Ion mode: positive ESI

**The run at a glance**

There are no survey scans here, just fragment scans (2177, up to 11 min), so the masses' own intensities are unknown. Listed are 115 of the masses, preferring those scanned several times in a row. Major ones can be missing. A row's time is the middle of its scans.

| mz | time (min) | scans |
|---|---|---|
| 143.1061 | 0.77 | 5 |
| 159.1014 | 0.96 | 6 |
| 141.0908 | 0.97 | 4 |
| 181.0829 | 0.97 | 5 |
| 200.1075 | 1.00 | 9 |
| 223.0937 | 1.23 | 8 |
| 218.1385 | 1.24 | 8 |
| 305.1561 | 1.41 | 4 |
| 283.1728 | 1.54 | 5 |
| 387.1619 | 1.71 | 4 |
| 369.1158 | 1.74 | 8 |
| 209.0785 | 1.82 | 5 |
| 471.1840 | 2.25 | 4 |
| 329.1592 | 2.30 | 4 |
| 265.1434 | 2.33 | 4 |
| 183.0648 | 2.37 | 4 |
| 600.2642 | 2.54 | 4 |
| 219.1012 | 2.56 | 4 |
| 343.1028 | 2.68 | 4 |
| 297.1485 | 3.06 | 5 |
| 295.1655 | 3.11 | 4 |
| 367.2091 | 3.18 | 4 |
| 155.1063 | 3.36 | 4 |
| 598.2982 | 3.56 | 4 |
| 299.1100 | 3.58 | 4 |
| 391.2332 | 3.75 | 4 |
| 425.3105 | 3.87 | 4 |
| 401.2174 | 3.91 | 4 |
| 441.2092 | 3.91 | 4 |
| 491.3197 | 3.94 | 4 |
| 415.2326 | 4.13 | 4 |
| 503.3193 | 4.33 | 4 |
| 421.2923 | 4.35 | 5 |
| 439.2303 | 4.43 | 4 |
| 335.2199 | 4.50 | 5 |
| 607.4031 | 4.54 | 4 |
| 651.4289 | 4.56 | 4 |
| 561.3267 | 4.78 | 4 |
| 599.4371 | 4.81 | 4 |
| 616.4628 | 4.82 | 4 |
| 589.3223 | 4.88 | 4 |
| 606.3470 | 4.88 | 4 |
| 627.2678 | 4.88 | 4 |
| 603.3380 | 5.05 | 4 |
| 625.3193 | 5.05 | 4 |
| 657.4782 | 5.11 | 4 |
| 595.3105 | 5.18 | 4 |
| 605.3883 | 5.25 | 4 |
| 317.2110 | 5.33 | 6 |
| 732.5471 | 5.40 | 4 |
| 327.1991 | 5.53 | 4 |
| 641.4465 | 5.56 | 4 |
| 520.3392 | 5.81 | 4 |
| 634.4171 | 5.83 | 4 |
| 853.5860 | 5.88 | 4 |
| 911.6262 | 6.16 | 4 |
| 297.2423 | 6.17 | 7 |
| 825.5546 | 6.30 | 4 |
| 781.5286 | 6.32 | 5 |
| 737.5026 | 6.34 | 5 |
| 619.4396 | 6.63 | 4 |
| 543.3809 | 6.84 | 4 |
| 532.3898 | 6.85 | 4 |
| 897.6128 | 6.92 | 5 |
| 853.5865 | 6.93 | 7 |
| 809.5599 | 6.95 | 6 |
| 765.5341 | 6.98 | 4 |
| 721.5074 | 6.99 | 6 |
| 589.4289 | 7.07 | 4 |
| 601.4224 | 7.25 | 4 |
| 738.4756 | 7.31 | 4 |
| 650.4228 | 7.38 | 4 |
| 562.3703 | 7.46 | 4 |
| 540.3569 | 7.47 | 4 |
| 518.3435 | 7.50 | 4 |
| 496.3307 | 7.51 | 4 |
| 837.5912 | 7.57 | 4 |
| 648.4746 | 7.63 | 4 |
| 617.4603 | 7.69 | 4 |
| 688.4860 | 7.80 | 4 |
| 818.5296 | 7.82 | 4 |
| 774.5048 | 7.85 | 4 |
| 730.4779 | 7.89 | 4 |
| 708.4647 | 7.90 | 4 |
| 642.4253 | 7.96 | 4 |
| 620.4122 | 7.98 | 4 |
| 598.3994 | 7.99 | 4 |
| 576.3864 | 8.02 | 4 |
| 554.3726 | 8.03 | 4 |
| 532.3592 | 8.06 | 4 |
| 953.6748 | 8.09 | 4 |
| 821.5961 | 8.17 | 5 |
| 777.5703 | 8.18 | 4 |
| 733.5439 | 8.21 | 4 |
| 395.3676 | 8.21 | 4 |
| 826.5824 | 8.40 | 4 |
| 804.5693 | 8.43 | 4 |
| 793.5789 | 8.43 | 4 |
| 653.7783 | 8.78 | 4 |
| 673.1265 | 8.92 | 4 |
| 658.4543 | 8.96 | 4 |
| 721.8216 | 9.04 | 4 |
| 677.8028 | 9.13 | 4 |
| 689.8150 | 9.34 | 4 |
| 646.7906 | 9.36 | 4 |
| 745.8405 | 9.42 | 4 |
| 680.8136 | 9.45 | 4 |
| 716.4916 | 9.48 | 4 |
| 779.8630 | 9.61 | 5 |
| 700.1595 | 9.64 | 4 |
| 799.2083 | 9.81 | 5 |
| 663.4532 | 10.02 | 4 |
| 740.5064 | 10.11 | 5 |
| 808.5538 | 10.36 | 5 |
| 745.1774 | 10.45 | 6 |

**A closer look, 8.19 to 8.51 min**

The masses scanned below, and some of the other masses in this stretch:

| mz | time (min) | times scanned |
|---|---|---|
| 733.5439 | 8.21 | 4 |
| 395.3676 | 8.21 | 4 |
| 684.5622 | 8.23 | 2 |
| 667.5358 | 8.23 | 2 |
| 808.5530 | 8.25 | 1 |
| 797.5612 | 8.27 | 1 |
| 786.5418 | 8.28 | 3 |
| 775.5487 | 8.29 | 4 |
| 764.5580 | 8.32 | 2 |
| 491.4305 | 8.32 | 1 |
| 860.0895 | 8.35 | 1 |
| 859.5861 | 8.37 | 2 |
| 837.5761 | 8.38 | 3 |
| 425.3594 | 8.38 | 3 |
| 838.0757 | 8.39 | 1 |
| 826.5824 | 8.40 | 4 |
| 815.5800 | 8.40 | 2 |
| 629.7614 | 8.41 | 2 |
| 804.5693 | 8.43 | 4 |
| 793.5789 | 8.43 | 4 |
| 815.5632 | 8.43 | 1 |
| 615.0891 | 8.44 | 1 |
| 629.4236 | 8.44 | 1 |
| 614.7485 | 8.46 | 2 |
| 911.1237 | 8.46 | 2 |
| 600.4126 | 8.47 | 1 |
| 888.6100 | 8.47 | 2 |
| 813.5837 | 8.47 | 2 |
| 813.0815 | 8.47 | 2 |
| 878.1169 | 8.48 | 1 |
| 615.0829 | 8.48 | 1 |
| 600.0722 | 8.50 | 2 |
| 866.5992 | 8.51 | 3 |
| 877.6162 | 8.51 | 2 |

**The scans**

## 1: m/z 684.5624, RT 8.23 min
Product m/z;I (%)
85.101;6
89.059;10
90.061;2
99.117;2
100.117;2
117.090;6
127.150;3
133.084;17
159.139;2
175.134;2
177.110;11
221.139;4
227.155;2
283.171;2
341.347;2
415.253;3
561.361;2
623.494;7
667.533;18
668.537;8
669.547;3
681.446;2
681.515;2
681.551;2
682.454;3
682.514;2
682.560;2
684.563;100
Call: Composition C36H78NO10+; not identified further. This scan alone may not settle the call.

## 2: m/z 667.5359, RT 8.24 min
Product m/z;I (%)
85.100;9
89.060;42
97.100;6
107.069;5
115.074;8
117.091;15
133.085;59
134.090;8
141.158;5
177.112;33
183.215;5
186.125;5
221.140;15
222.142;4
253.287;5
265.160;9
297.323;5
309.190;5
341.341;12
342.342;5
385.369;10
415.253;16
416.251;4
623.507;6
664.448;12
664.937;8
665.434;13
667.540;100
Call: Fragments with one fitting formula: 107.069 C4H11O3+, 97.100 C7H13+, 89.060 C4H9O2+, 85.100 C6H13+. No confident formula. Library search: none.

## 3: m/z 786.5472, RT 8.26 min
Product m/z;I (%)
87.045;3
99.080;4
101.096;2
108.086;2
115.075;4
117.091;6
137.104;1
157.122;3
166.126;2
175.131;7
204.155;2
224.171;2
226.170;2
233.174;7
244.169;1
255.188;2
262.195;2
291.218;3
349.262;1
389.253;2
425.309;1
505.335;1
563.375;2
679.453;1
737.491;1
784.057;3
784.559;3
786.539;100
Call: Tentative composition C46H77NO7P+. This scan alone may not settle the call. Confidence 0.72.
Fragment ions: 87.045: C4H7O2+; 99.080: C6H11O+; 101.096: C6H13O+; 115.075: C6H11O2+; 117.091: C6H13O2+; 157.122: C9H17O2+; 233.174: C12H25O4+; 244.169: C16H22NO+; 291.218: C18H29NO2+•; 349.262: C21H35NO3+•; 425.309: C31H39N+•; 737.491: C45H70O6P+; 786.539: C46H77NO7P+ (precursor)

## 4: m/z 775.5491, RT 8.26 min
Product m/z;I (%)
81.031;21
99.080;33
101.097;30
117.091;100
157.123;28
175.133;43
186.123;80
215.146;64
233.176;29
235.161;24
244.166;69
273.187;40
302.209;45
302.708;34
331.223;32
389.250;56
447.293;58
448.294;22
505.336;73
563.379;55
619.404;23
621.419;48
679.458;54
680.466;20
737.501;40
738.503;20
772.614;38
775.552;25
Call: Fragments with one fitting formula: 157.123 C9H17O2+, 117.091 C6H13O2+, 101.097 C6H13O+. No confident formula. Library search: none.

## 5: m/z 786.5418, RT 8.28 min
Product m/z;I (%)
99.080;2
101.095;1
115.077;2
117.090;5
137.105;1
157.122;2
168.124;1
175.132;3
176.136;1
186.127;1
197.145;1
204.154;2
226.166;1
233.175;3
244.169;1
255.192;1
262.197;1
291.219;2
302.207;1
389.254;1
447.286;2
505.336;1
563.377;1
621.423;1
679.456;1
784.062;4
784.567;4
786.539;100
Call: Tentative composition C46H77NO7P+. This scan alone may not settle the call.

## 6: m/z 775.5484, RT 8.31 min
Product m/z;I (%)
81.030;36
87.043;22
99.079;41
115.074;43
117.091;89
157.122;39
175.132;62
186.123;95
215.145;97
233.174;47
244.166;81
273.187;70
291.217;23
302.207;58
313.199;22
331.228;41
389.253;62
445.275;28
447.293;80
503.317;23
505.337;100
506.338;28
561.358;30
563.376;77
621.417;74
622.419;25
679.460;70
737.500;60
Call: Fragments with one fitting formula: 157.122 C9H17O2+, 87.043 C4H7O2+. No confident formula. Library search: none.

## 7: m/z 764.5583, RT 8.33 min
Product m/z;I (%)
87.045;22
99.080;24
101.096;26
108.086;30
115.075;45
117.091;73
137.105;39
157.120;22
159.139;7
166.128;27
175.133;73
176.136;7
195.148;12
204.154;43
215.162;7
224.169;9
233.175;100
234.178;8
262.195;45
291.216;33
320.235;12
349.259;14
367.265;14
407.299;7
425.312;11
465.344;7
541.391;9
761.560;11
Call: A weak lead: PC O-36:6, C44H78NO7P, [M+H]+. This scan alone may not settle the call. Confidence 0.69.
Fragment ions: 87.045: C4H7O2+; 99.080: C6H11O+; 101.096: C6H13O+; 115.075: C6H11O2+; 117.091: C6H13O2+; 175.133: C9H19O3+; 233.175: C12H25O4+

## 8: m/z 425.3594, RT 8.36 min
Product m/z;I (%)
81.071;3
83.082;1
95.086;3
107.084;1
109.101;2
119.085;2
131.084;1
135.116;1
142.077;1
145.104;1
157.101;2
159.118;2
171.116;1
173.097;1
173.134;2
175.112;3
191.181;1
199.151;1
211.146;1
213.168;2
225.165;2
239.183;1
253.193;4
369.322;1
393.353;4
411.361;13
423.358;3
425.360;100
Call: Tentative composition C24H50NaO4+. Another ion of the same compound would help confirm this.

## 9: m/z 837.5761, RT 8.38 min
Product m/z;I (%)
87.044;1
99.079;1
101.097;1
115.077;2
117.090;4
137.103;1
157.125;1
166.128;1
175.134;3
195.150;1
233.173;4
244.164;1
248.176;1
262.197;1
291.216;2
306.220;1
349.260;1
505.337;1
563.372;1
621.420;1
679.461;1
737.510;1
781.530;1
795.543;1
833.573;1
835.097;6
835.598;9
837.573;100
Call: Fragments with one fitting formula: 101.097 C6H13O+, 87.044 C4H7O2+. No confident formula. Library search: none.

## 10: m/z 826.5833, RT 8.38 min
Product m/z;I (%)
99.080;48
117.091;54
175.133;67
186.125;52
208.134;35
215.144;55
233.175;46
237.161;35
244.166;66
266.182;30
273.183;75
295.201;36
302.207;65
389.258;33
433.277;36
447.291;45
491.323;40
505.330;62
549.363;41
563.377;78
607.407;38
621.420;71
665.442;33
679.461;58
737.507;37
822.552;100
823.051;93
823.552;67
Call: No confident formula. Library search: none.

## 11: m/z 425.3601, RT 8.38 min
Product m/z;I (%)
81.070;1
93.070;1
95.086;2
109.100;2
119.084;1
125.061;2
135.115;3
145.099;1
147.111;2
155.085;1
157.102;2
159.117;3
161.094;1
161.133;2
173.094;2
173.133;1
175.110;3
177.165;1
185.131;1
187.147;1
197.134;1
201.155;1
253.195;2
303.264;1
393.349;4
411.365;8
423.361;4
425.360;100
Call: Composition C24H50NaO4+; not identified further. Another ion of the same compound would help confirm this.

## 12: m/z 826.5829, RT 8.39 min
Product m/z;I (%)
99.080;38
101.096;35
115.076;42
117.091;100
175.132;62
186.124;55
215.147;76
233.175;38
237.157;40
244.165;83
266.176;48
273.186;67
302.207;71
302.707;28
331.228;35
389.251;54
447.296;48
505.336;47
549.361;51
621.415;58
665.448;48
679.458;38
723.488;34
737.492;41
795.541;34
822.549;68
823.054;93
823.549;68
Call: Mass differences fit CH5N to 795.541. Fragments with one fitting formula: 117.091 C6H13O2+, 115.076 C6H11O2+, 101.096 C6H13O+. No confident formula. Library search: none.

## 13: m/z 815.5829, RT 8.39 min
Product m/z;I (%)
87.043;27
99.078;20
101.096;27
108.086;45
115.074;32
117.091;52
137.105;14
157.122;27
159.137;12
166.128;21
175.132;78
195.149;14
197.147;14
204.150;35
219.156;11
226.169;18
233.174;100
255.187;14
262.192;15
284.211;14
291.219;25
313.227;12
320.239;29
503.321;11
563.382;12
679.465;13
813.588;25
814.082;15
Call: Fragments with one fitting formula: 157.122 C9H17O2+, 87.043 C4H7O2+. No confident formula. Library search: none.

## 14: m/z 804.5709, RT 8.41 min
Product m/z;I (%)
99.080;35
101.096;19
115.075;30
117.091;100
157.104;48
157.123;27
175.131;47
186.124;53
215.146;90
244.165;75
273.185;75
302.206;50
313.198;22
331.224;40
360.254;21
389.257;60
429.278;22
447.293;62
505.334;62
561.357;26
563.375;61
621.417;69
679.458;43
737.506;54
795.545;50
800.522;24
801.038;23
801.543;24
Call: Fragments with one fitting formula: 157.123 C9H17O2+. No confident formula. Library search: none.

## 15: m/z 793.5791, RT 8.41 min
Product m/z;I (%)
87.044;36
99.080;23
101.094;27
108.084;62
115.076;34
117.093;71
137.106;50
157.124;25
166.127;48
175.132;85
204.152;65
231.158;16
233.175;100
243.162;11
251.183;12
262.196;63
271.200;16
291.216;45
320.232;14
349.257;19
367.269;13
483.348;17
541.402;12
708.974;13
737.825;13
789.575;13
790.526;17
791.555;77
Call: Fragments with one fitting formula: 137.106 C8H13N2+, 87.044 C4H7O2+. No confident formula. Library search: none.

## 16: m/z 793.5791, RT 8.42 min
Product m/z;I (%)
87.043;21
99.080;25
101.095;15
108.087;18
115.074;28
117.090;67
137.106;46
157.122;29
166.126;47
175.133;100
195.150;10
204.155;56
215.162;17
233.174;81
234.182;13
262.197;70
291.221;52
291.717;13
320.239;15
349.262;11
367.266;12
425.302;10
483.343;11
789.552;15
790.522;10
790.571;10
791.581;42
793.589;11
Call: Fragments with one fitting formula: 137.106 C8H13N2+, 87.043 C4H7O2+. No confident formula. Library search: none.

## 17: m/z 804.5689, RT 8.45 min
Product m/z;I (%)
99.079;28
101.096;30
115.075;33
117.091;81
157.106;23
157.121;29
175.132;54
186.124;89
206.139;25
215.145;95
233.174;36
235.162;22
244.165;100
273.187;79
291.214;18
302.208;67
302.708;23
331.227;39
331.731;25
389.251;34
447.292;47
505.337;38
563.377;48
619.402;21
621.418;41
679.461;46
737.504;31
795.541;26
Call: Fragments with one fitting formula: 117.091 C6H13O2+, 101.096 C6H13O+. No confident formula. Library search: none.

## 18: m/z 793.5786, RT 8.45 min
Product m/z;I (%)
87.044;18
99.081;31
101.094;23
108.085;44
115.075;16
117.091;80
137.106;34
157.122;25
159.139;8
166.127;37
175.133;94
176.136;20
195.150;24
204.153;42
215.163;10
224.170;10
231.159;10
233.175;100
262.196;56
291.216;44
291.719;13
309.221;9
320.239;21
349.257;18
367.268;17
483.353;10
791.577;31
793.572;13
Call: Fragments with one fitting formula: 137.106 C8H13N2+, 117.091 C6H13O2+, 99.081 C6H11O+, 87.044 C4H7O2+. No confident formula. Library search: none.

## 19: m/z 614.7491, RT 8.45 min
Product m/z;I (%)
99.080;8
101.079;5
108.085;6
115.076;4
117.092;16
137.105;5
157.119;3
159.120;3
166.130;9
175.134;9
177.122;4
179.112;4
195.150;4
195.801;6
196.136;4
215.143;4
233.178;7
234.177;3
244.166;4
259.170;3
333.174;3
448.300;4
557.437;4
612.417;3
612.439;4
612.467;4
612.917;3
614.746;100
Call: Fragments with one fitting formula: 117.092 C6H13O2+, 115.076 C6H11O2+. No confident formula. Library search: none.

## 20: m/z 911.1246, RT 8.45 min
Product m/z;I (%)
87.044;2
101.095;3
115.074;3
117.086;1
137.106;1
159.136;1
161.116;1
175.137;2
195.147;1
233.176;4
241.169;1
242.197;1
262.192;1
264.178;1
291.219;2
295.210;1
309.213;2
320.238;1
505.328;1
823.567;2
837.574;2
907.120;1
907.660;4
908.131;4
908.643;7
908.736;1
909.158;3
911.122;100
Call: Fragments with one fitting formula: 137.106 C8H13N2+, 87.044 C4H7O2+. No confident formula. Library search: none.

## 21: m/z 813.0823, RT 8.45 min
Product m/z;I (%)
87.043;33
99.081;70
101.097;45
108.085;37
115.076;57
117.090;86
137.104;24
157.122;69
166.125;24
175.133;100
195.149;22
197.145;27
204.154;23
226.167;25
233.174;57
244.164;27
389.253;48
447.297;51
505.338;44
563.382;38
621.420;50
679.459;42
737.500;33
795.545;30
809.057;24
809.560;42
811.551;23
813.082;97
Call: Fragments with one fitting formula: 101.097 C6H13O+. No confident formula. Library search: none.

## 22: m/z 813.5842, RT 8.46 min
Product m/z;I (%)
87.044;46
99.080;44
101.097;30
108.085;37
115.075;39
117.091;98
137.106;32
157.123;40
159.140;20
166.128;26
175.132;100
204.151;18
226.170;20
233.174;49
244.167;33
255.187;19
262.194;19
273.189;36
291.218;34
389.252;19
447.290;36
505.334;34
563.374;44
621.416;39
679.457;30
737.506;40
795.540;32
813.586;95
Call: Fragments with one fitting formula: 157.123 C9H17O2+, 117.091 C6H13O2+, 101.097 C6H13O+, 99.080 C6H11O+, 87.044 C4H7O2+. No confident formula. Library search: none.

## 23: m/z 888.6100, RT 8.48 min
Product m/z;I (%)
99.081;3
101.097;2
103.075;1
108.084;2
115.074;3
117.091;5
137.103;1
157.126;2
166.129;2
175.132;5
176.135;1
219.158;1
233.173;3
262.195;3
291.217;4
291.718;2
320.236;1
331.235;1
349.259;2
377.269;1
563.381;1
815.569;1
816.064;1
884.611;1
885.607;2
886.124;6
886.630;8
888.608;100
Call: Fragments with one fitting formula: 103.075 C5H11O2+, 99.081 C6H11O+. No confident formula. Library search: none.

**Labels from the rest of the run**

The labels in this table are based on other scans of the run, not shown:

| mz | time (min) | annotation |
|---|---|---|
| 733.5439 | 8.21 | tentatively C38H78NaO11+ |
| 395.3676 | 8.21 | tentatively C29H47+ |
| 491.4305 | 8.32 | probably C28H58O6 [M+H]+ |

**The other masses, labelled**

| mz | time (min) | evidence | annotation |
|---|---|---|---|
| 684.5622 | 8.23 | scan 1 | probably C36H78NO10+ |
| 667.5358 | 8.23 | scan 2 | unknown |
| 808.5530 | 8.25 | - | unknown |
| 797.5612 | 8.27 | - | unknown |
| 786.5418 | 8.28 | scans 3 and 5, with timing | tentatively C46H77NO7P+, though it may just be [M+Na]+ of the molecule that gives 764.5580 (tentatively PC O-36:6) |
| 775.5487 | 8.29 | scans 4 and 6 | unknown |
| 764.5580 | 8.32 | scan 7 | tentatively PC O-36:6, C44H78NO7P [M+H]+ |
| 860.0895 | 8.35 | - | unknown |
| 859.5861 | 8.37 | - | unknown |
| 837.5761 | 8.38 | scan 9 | unknown |
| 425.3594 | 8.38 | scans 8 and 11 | tentatively C24H50NaO4+ |
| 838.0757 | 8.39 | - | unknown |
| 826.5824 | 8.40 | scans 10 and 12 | unknown |
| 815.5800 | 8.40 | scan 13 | unknown |
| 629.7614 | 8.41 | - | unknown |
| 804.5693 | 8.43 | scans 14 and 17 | unknown |
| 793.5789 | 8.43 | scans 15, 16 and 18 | unknown |
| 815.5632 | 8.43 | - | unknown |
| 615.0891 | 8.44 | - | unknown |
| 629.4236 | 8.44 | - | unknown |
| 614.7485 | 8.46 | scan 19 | unknown |
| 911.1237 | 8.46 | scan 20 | unknown |
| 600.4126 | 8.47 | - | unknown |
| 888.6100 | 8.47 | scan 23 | unknown |
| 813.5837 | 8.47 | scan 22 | unknown |
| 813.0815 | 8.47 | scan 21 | unknown |
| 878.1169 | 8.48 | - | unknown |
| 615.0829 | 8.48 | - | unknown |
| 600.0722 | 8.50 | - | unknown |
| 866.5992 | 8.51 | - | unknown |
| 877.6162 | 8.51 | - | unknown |